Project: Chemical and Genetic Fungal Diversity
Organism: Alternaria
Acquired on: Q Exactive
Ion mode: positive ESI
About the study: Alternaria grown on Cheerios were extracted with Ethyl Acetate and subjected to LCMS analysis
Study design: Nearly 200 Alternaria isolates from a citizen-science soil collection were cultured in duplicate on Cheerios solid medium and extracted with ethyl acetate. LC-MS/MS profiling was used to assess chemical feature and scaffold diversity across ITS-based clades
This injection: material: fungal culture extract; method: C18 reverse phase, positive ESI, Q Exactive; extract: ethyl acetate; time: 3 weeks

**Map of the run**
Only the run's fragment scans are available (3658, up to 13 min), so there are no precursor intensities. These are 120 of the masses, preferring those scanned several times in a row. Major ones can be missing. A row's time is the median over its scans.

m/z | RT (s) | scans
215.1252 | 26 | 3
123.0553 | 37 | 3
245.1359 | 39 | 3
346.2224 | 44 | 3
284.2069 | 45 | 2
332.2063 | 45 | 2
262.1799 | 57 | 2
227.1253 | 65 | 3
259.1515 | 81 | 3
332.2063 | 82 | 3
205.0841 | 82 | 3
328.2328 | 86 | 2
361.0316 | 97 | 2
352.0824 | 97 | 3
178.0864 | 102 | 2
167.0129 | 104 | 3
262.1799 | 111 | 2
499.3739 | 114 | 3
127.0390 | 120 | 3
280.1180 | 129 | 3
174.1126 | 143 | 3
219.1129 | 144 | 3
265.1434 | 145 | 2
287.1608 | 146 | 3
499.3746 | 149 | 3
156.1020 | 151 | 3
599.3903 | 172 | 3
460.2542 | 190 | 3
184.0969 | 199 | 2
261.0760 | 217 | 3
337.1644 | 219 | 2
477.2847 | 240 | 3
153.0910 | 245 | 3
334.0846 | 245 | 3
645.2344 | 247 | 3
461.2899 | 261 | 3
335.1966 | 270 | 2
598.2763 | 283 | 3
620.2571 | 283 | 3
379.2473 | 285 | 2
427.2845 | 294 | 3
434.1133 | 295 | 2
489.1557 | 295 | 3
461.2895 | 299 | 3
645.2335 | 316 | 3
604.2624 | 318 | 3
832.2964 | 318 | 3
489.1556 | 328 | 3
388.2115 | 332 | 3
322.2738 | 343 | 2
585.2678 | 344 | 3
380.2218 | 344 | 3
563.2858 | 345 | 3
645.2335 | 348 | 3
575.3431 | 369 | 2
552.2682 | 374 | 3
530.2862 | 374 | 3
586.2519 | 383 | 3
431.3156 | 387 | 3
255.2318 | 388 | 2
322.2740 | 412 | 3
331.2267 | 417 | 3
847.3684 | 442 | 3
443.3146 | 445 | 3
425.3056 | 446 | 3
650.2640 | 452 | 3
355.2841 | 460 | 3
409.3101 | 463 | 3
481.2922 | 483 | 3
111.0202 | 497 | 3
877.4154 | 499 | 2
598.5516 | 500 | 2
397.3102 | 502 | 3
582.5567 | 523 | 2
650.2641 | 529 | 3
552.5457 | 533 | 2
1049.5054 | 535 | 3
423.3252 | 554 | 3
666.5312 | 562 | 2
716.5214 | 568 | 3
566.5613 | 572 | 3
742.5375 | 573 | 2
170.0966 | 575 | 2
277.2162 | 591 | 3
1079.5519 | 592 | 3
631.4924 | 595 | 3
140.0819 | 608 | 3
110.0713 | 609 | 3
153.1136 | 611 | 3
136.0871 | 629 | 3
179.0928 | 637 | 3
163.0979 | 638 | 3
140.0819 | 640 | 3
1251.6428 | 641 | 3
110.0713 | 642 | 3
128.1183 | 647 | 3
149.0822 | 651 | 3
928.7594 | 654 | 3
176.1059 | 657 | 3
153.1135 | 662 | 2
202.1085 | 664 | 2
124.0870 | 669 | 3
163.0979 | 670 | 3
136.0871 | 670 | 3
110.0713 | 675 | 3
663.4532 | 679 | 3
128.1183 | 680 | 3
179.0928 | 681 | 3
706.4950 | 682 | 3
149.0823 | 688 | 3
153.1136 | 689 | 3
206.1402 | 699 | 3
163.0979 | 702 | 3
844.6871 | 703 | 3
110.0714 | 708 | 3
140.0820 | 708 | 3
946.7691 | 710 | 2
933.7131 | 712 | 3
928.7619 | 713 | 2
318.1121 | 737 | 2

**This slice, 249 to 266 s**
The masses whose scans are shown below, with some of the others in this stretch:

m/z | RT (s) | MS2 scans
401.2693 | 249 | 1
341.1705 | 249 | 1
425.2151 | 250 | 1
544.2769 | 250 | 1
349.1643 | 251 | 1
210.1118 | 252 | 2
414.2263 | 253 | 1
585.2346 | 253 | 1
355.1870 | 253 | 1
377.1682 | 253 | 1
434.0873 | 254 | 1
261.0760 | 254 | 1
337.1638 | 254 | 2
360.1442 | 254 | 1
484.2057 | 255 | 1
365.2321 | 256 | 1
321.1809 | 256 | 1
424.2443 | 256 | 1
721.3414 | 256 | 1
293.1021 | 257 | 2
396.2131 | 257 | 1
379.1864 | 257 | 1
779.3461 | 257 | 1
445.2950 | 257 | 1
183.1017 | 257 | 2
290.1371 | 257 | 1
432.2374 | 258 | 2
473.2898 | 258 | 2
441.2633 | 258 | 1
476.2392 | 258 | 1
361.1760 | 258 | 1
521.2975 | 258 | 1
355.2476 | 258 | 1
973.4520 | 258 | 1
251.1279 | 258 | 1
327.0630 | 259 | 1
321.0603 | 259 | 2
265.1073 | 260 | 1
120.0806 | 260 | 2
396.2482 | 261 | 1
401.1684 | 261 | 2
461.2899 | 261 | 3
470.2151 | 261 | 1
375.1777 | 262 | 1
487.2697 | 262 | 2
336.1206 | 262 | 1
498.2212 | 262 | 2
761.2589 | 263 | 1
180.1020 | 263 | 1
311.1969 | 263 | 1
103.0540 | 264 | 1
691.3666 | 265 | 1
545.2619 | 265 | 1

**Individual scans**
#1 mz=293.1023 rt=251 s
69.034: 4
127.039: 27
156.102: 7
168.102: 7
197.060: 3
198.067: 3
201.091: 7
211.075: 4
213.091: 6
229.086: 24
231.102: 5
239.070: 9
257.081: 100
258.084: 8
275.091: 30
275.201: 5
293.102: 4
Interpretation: Level 3: C15H16O6 | [M+H]+ | Altenuene or isomer | COc1cc(O)c2c(c1)C1=CC(O)C(O)CC1(C)OC2=O. Belongs to Organoheterocyclic compounds / Benzopyrans.
Fragment ions:
  69.034 = C4H5O+
  197.060 = C13H9O2+
  201.091 = C13H13O2+ (C2H4O4 lost)
  211.075 = C14H11O2+
  213.091 = C14H13O2+ (CH4O4 lost)
  229.086 = C14H13O3+ (CH2O2 + H2O lost)
  231.102 = C14H15O3+ (CH2O3 lost)
  239.070 = C15H11O3+ (3 H2O lost)
  257.081 = C15H13O4+ (2 H2O lost)
  275.091 = C15H15O5+ (H2O lost)
  293.102 = precursor

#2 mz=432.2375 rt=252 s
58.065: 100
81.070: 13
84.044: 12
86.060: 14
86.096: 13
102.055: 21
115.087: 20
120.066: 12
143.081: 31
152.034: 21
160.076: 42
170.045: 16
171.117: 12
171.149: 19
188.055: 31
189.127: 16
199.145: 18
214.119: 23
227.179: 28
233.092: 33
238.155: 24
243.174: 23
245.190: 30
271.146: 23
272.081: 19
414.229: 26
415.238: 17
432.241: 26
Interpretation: Tentative composition C24H34NO6+. A better scan would help confirm this.
Fragment ions:
  58.065 = C3H8N+
  81.070 = C6H9+
  84.044 = C4H6NO+
  86.060 = C4H8NO+
  86.096 = C5H12N+
  102.055 = C4H8NO2+
  120.066 = C4H10NO3+
  152.034 = C7H6NO3+
  160.076 = C10H10NO+
  170.045 = C7H8NO4+
  171.117 = C13H15+
  188.055 = C7H10NO5+
  189.127 = C13H17O+
  227.179 = C17H23+
  243.174 = C17H23O+
  245.190 = C17H25O+
  432.241 = precursor

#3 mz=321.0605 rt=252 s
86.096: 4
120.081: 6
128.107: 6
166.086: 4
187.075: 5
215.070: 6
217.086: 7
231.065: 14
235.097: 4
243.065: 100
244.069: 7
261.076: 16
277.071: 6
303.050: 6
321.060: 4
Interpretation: Ion C15H13O8+, likely [M+H]+ of C15H12O8; structure open.
Fragment ions:
  187.075 = C12H11O2+
  215.070 = C13H11O3+
  231.065 = C13H11O4+ (C2H2O4 lost)
  243.065 = C14H11O4+ (CH2O4 lost)
  277.071 = C14H13O6+ (CO2 lost)
  303.050 = C15H11O7+ (H2O lost)
  321.060 = precursor

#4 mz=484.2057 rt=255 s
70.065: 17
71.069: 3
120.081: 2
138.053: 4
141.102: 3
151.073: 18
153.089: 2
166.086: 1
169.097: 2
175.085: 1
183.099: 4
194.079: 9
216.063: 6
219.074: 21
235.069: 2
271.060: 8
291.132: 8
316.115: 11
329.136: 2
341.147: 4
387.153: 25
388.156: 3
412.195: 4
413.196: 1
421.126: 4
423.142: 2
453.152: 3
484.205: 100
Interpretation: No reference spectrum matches. No confident formula. Small ions: 169.097 C8H13N2O2+, 141.102 C7H13N2O+, 120.081 C8H10N+, 70.065 C4H8N+.

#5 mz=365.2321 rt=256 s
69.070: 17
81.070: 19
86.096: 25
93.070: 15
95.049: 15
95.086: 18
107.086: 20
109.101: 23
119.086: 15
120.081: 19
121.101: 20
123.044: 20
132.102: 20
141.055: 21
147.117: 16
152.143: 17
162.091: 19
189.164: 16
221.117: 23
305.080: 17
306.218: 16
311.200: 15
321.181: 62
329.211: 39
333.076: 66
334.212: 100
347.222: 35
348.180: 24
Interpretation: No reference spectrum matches. No confident formula. Mass differences fit H2O to 347.222, 2 H2O to 329.211, 3 H2O to 311.200. Small ions: 152.143 C10H18N+, 147.117 C11H15+, 141.055 C7H9O3+, 132.102 C6H14NO2+, 123.044 C7H7O2+, 121.101 C9H13+, 120.081 C8H10N+, 119.086 C9H11+, 109.101 C8H13+, 107.086 C8H11+, 95.086 C7H11+, 95.049 C6H7O+, 93.070 C7H9+, 86.096 C5H12N+, 81.070 C6H9+, 69.070 C5H9+.

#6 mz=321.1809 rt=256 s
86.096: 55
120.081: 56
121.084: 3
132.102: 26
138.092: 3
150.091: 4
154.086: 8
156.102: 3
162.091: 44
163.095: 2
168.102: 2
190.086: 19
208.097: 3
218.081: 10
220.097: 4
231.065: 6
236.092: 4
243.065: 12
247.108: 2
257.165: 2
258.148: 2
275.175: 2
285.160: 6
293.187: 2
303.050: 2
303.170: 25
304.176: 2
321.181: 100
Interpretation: Composition C17H25N2O4+; not identified further. Class: Carboxylic acids and derivatives.
Fragment ions:
  86.096 = C5H12N+
  120.081 = C8H10N+
  132.102 = C6H14NO2+
  138.092 = C8H12NO+
  150.091 = C9H12NO+
  154.086 = C8H12NO2+
  156.102 = C8H14NO2+
  162.091 = C10H12NO+
  190.086 = C11H12NO2+
  208.097 = C11H14NO3+
  218.081 = C12H12NO3+
  220.097 = C12H14NO3+
  236.092 = C12H14NO4+ (C5H11N lost)
  275.175 = C16H23N2O2+ (CH2O2 lost)
  285.160 = C17H21N2O2+ (2 H2O lost)
  303.170 = C17H23N2O3+ (H2O lost)
  321.181 = precursor

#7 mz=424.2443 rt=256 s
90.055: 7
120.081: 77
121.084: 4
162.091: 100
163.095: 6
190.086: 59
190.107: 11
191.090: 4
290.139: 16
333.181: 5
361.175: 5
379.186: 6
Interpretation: Ion C21H34N3O6+, likely [M+NH4]+ of C21H30N2O6; structure open.
Fragment ions:
  90.055 = C3H8NO2+
  120.081 = C8H10N+
  162.091 = C10H12NO+
  190.086 = C11H12NO2+
  190.107 = C8H16NO4+
  290.139 = C16H20NO4+
  333.181 = C18H25N2O4+ (C3H9NO2 lost)
  361.175 = C19H25N2O5+
  379.186 = C19H27N2O6+ (C2H7N lost)

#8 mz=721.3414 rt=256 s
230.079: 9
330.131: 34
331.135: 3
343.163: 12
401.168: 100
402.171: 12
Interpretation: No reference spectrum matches. Tentative formulas, best first: C36H50N4NaO10+, score 0.15.

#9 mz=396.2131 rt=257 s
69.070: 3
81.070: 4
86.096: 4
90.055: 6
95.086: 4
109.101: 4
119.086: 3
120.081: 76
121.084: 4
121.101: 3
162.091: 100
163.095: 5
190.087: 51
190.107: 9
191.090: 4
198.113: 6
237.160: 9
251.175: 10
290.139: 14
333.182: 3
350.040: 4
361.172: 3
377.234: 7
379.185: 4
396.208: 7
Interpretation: Ion C19H30N3O6+, likely [M+NH4]+ of C19H26N2O6; structure open.
Fragment ions:
  90.055 = C3H8NO2+
  95.086 = C7H11+
  109.101 = C8H13+
  120.081 = C8H10N+
  162.091 = C10H12NO+
  190.087 = C11H12NO2+
  190.107 = C8H16NO4+
  198.113 = C10H16NO3+
  237.160 = C13H21N2O2+
  251.175 = C14H23N2O2+
  290.139 = C16H20NO4+
  379.185 = C19H27N2O6+ (NH3 lost)
  396.208 = precursor

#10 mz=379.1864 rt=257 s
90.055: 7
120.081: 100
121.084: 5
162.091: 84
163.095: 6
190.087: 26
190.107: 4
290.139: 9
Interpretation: Appears at about the same time as scan 9, and the two masses fit one molecule, C19H26N2O6, as [M+NH4]+ there and [M+H]+ here. The ion is then C19H27N2O6+.
Fragment ions:
  90.055 = C3H8NO2+
  120.081 = C8H10N+
  162.091 = C10H12NO+
  190.087 = C11H12NO2+
  290.139 = C16H20NO4+ (C3H7NO2 lost)
Possible structures for C19H26N2O6 [M+H]+ (probability):
  CC(=O)NC(Cc1ccccc1)C(=O)OC(C(=O)NC(C)C(=O)O)C(C)C (in silico): 0.12
  not listed: 0.88

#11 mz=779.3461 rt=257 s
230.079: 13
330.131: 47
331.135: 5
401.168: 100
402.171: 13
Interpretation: Elutes with scan 9, and together they fit one molecule, C19H26N2O6, as [M+NH4]+ there and [2M+Na]+ here. That would make the ion C38H52N4NaO12+.
Fragment ions:
  230.079 = C11H13NNaO3+
  330.131 = C16H21NNaO5+

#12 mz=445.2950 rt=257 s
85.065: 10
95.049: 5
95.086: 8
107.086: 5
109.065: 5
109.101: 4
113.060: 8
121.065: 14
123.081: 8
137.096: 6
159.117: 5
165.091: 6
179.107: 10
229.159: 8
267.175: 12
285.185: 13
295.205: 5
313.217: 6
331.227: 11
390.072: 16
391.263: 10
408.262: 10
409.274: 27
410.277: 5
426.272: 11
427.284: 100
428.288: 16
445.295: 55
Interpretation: Ion C27H41O5+, likely [M+H]+ of C27H40O5; structure open.
Fragment ions:
  85.065 = C5H9O+
  95.049 = C6H7O+
  95.086 = C7H11+
  107.086 = C8H11+
  109.065 = C7H9O+
  109.101 = C8H13+
  113.060 = C6H9O2+
  121.065 = C8H9O+
  123.081 = C8H11O+
  137.096 = C9H13O+
  159.117 = C12H15+
  165.091 = C10H13O2+
  179.107 = C11H15O2+
  229.159 = C16H21O+
  267.175 = C19H23O+
  285.185 = C19H25O2+
  295.205 = C21H27O+
  313.217 = C21H29O2+
  331.227 = C21H31O3+
  391.263 = C27H35O2+ (3 H2O lost)
  409.274 = C27H37O3+ (2 H2O lost)
  427.284 = C27H39O4+ (H2O lost)
  445.295 = precursor

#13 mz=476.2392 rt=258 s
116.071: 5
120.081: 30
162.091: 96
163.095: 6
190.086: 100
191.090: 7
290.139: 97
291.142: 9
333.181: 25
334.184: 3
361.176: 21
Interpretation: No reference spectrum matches. Tentative formulas, best first: C24H34N3O7+, score 0.49. Small ions: 120.081 C8H10N+, 116.071 C5H10NO2+.

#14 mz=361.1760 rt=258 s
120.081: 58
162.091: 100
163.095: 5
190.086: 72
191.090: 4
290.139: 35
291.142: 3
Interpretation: Appears at about the same time as scan 9, and the two masses fit one molecule, C19H26N2O6, as [M+NH4]+ there and [M+H-H2O]+ here. So this ion is probably C19H25N2O5+.
Fragment ions:
  120.081 = C8H10N+
  162.091 = C10H12NO+
  190.086 = C11H12NO2+
  290.139 = C16H20NO4+ (C3H5NO lost)

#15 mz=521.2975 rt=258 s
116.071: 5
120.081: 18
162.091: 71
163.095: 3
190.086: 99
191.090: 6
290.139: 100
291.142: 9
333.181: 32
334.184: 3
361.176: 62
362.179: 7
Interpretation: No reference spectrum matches. No confident formula. Small ions: 120.081 C8H10N+, 116.071 C5H10NO2+.

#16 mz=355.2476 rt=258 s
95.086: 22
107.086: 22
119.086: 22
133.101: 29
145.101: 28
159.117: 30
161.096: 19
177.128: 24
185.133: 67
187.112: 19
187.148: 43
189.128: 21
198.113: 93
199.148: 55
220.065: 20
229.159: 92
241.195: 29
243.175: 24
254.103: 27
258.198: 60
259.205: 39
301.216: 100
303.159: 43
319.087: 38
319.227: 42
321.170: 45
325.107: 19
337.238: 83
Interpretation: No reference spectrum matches. No confident formula. Mass differences fit H2O to 337.238, 2 H2O to 319.227, 3 H2O to 301.216. Small ions: 145.101 C11H13+, 133.101 C10H13+, 119.086 C9H11+, 107.086 C8H11+, 95.086 C7H11+.

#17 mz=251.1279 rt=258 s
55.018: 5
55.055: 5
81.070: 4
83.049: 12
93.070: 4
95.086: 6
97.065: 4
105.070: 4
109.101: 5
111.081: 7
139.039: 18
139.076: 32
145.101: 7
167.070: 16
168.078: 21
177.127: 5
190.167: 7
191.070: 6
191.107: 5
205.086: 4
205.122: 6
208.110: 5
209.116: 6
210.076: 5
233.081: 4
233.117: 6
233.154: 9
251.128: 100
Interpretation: Ion C14H19O4+, likely [M+H]+ of C14H18O4; structure open.
Fragment ions:
  55.018 = C3H3O+
  55.055 = C4H7+
  81.070 = C6H9+
  83.049 = C5H7O+
  93.070 = C7H9+
  95.086 = C7H11+
  97.065 = C6H9O+
  105.070 = C8H9+
  109.101 = C8H13+
  111.081 = C7H11O+
  139.039 = C7H7O3+
  139.076 = C8H11O2+
  145.101 = C11H13+
  167.070 = C9H11O3+ (C5H8O lost)
  168.078 = C9H12O3+•
  177.127 = C12H17O+ (C2H2O3 lost)
  191.070 = C11H11O3+ (C3H8O lost)
  191.107 = C12H15O2+ (C2H4O2 lost)
  205.086 = C12H13O3+ (C2H6O lost)
  205.122 = C13H17O2+ (CH2O2 lost)
  208.110 = C12H16O3+•
  209.116 = C12H17O3+ (C2H2O lost)
  233.117 = C14H17O3+ (H2O lost)
  251.128 = precursor

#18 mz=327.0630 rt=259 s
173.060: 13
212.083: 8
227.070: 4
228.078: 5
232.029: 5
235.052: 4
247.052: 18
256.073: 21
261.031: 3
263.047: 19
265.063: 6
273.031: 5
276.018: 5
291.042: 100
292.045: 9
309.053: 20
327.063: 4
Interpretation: Ion C15H16ClO6+, likely [M+H]+ of C15H15ClO6; structure open.
Fragment ions:
  173.060 = C11H9O2+
  227.070 = C14H11O3+
  235.052 = C13H12ClO2+ (C2H4O4 lost)
  247.052 = C14H12ClO2+ (CH4O4 lost)
  256.073 = C15H12O4+•
  263.047 = C14H12ClO3+ (CH2O2 + H2O lost)
  265.063 = C14H14ClO3+ (CH2O3 lost)
  273.031 = C15H10ClO3+ (3 H2O lost)
  291.042 = C15H12ClO4+ (2 H2O lost)
  309.053 = C15H14ClO5+ (H2O lost)
  327.063 = precursor

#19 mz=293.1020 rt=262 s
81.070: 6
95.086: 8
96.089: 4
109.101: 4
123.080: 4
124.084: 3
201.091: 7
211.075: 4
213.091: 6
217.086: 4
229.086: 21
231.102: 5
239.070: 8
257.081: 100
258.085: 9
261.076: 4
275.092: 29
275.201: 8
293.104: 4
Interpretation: C15H16O6, [M+H]+: Altenuene or an isomer (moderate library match). COc1cc(O)c2c(c1)C1=CC(O)C(O)CC1(C)OC2=O. Compound class: Benzopyrans.
Fragment ions:
  201.091 = C13H13O2+ (C2H4O4 lost)
  211.075 = C14H11O2+
  213.091 = C14H13O2+ (CH4O4 lost)
  229.086 = C14H13O3+ (CH2O2 + H2O lost)
  231.102 = C14H15O3+ (CH2O3 lost)
  239.070 = C15H11O3+ (3 H2O lost)
  257.081 = C15H13O4+ (2 H2O lost)
  275.092 = C15H15O5+ (H2O lost)
  293.104 = precursor

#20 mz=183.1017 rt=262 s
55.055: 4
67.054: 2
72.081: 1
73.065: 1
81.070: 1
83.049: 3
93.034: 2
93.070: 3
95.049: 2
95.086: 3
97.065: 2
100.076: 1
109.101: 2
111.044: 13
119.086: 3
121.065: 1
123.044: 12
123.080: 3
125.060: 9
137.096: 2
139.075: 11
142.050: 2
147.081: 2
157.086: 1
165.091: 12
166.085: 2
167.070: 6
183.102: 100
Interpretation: Ion C10H15O3+, likely [M+H]+ of C10H14O3; structure open.
Fragment ions:
  55.055 = C4H7+
  67.054 = C5H7+
  73.065 = C4H9O+
  81.070 = C6H9+
  83.049 = C5H7O+
  93.034 = C6H5O+ (C4H10O2 lost)
  93.070 = C7H9+ (C3H6O3 lost)
  95.049 = C6H7O+ (C4H8O2 lost)
  95.086 = C7H11+ (C3H4O3 lost)
  97.065 = C6H9O+ (C4H6O2 lost)
  109.101 = C8H13+ (C2H2O3 lost)
  111.044 = C6H7O2+ (C4H8O lost)
  119.086 = C9H11+ (CH2O2 + H2O lost)
  121.065 = C8H9O+ (C2H6O2 lost)
  123.044 = C7H7O2+ (C3H8O lost)
  123.080 = C8H11O+ (C2H4O2 lost)
  125.060 = C7H9O2+ (C3H6O lost)
  137.096 = C9H13O+ (CH2O2 lost)
  139.075 = C8H11O2+ (C2H4O lost)
  147.081 = C10H11O+ (2 H2O lost)
  157.086 = C8H13O3+ (C2H2 lost)
  165.091 = C10H13O2+ (H2O lost)
  167.070 = C9H11O3+ (CH4 lost)
  183.102 = precursor

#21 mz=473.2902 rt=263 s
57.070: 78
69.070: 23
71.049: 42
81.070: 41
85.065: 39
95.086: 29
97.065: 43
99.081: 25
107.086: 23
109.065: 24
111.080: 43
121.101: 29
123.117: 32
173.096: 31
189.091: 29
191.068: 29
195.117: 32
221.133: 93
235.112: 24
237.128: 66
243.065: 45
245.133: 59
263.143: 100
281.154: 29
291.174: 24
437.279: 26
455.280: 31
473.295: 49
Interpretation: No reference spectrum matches. Tentative formulas, best first: C28H41O6+, score 0.94. Assuming C28H41O6+: fragment formulas: 455.280 C28H39O5+, 281.154 C19H21O2+, 245.133 C19H17+, 243.065 C14H11O4+, 237.128 C17H17O+, 235.112 C17H15O+, 221.133 C17H17+, 195.117 C15H15+, 189.091 C12H13O2+, 173.096 C12H13O+, 123.117 C9H15+, 121.101 C9H13+, 111.080 C7H11O+, 109.065 C7H9O+, 107.086 C8H11+, 99.081 C6H11O+, 97.065 C6H9O+, 95.086 C7H11+, 85.065 C5H9O+, 81.070 C6H9+, 71.049 C4H7O+, 69.070 C5H9+, 57.070 C4H9+. Mass differences fit H2O to 455.280.

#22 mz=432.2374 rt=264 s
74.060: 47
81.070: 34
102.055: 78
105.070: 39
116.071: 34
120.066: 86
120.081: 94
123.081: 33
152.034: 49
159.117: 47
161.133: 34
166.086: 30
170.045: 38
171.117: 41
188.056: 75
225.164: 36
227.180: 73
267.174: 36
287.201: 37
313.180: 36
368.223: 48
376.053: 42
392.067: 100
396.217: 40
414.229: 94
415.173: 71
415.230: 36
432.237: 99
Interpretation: Tentative composition C24H34NO6+.
Fragment ions:
  74.060 = C3H8NO+
  81.070 = C6H9+
  102.055 = C4H8NO2+
  105.070 = C8H9+
  116.071 = C5H10NO2+
  120.066 = C4H10NO3+
  120.081 = C8H10N+
  123.081 = C8H11O+
  152.034 = C7H6NO3+
  159.117 = C12H15+
  161.133 = C12H17+
  166.086 = C9H12NO2+
  170.045 = C7H8NO4+
  171.117 = C13H15+
  188.056 = C7H10NO5+
  225.164 = C17H21+
  227.180 = C17H23+
  267.174 = C19H23O+
  287.201 = C19H27O2+
  313.180 = C20H25O3+
  368.223 = C23H30NO3+ (CH2O2 + H2O lost)
  396.217 = C24H30NO4+ (2 H2O lost)
  414.229 = C24H32NO5+ (H2O lost)
  432.237 = precursor

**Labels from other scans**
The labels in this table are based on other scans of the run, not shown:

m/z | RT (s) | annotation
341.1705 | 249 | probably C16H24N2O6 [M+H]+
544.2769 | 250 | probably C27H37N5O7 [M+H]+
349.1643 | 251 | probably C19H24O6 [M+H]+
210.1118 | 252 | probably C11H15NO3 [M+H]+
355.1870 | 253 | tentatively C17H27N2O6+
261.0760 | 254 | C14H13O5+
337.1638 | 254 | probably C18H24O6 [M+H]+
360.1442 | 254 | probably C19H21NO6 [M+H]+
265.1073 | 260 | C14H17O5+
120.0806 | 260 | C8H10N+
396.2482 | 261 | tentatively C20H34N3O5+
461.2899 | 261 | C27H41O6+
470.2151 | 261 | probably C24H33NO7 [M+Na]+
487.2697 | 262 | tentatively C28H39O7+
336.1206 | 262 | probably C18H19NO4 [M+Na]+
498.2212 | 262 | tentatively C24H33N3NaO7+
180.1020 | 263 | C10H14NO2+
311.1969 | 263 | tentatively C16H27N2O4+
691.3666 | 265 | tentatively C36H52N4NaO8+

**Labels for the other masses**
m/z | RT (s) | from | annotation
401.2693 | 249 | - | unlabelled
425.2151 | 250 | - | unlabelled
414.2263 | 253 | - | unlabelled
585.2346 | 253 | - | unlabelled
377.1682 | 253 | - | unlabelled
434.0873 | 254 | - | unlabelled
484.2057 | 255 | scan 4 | unlabelled
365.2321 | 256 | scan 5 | unlabelled
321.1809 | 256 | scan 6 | C17H25N2O4+
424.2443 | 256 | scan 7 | probably C21H30N2O6 [M+NH4]+
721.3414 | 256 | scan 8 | unlabelled
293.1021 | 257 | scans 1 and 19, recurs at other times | tentatively Altenuene or an isomer, C15H16O6 [M+H]+ (perhaps background, or a peak's tail)
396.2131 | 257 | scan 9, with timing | probably [M+NH4]+ of the molecule that gives 379.1864 (C19H26N2O6)
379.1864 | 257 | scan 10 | probably C19H26N2O6 [M+H]+
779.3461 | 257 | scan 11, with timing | probably [2M+Na]+ of the molecule that gives 379.1864 (C19H26N2O6)
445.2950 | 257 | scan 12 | probably C27H40O5 [M+H]+
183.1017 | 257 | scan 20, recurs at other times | probably C10H14O3 [M+H]+ (perhaps background, or a peak's tail)
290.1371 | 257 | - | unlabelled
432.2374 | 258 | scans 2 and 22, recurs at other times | tentatively C24H34NO6+ (perhaps background, or a peak's tail)
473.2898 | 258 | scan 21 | unlabelled
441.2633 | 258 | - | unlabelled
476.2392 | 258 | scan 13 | unlabelled
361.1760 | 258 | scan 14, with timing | probably [M+H-H2O]+ of the molecule that gives 379.1864 (C19H26N2O6)
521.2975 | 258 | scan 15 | unlabelled
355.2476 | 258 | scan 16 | unlabelled
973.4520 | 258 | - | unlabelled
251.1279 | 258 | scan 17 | probably C14H18O4 [M+H]+
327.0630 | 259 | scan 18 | probably C15H15ClO6 [M+H]+
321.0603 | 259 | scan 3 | probably C15H12O8 [M+H]+
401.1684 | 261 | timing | probably [M+Na]+ of the molecule that gives 379.1864 (C19H26N2O6)
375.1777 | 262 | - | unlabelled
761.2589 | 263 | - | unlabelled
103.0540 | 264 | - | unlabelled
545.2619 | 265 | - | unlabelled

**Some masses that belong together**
- At 257 s, 5 masses probably come from one molecule, C19H26N2O6: 379.1864 [M+H]+, 401.1684 [M+Na]+, 396.2131 [M+NH4]+, 361.1760 [M+H-H2O]+ and 779.3461 [2M+Na]+.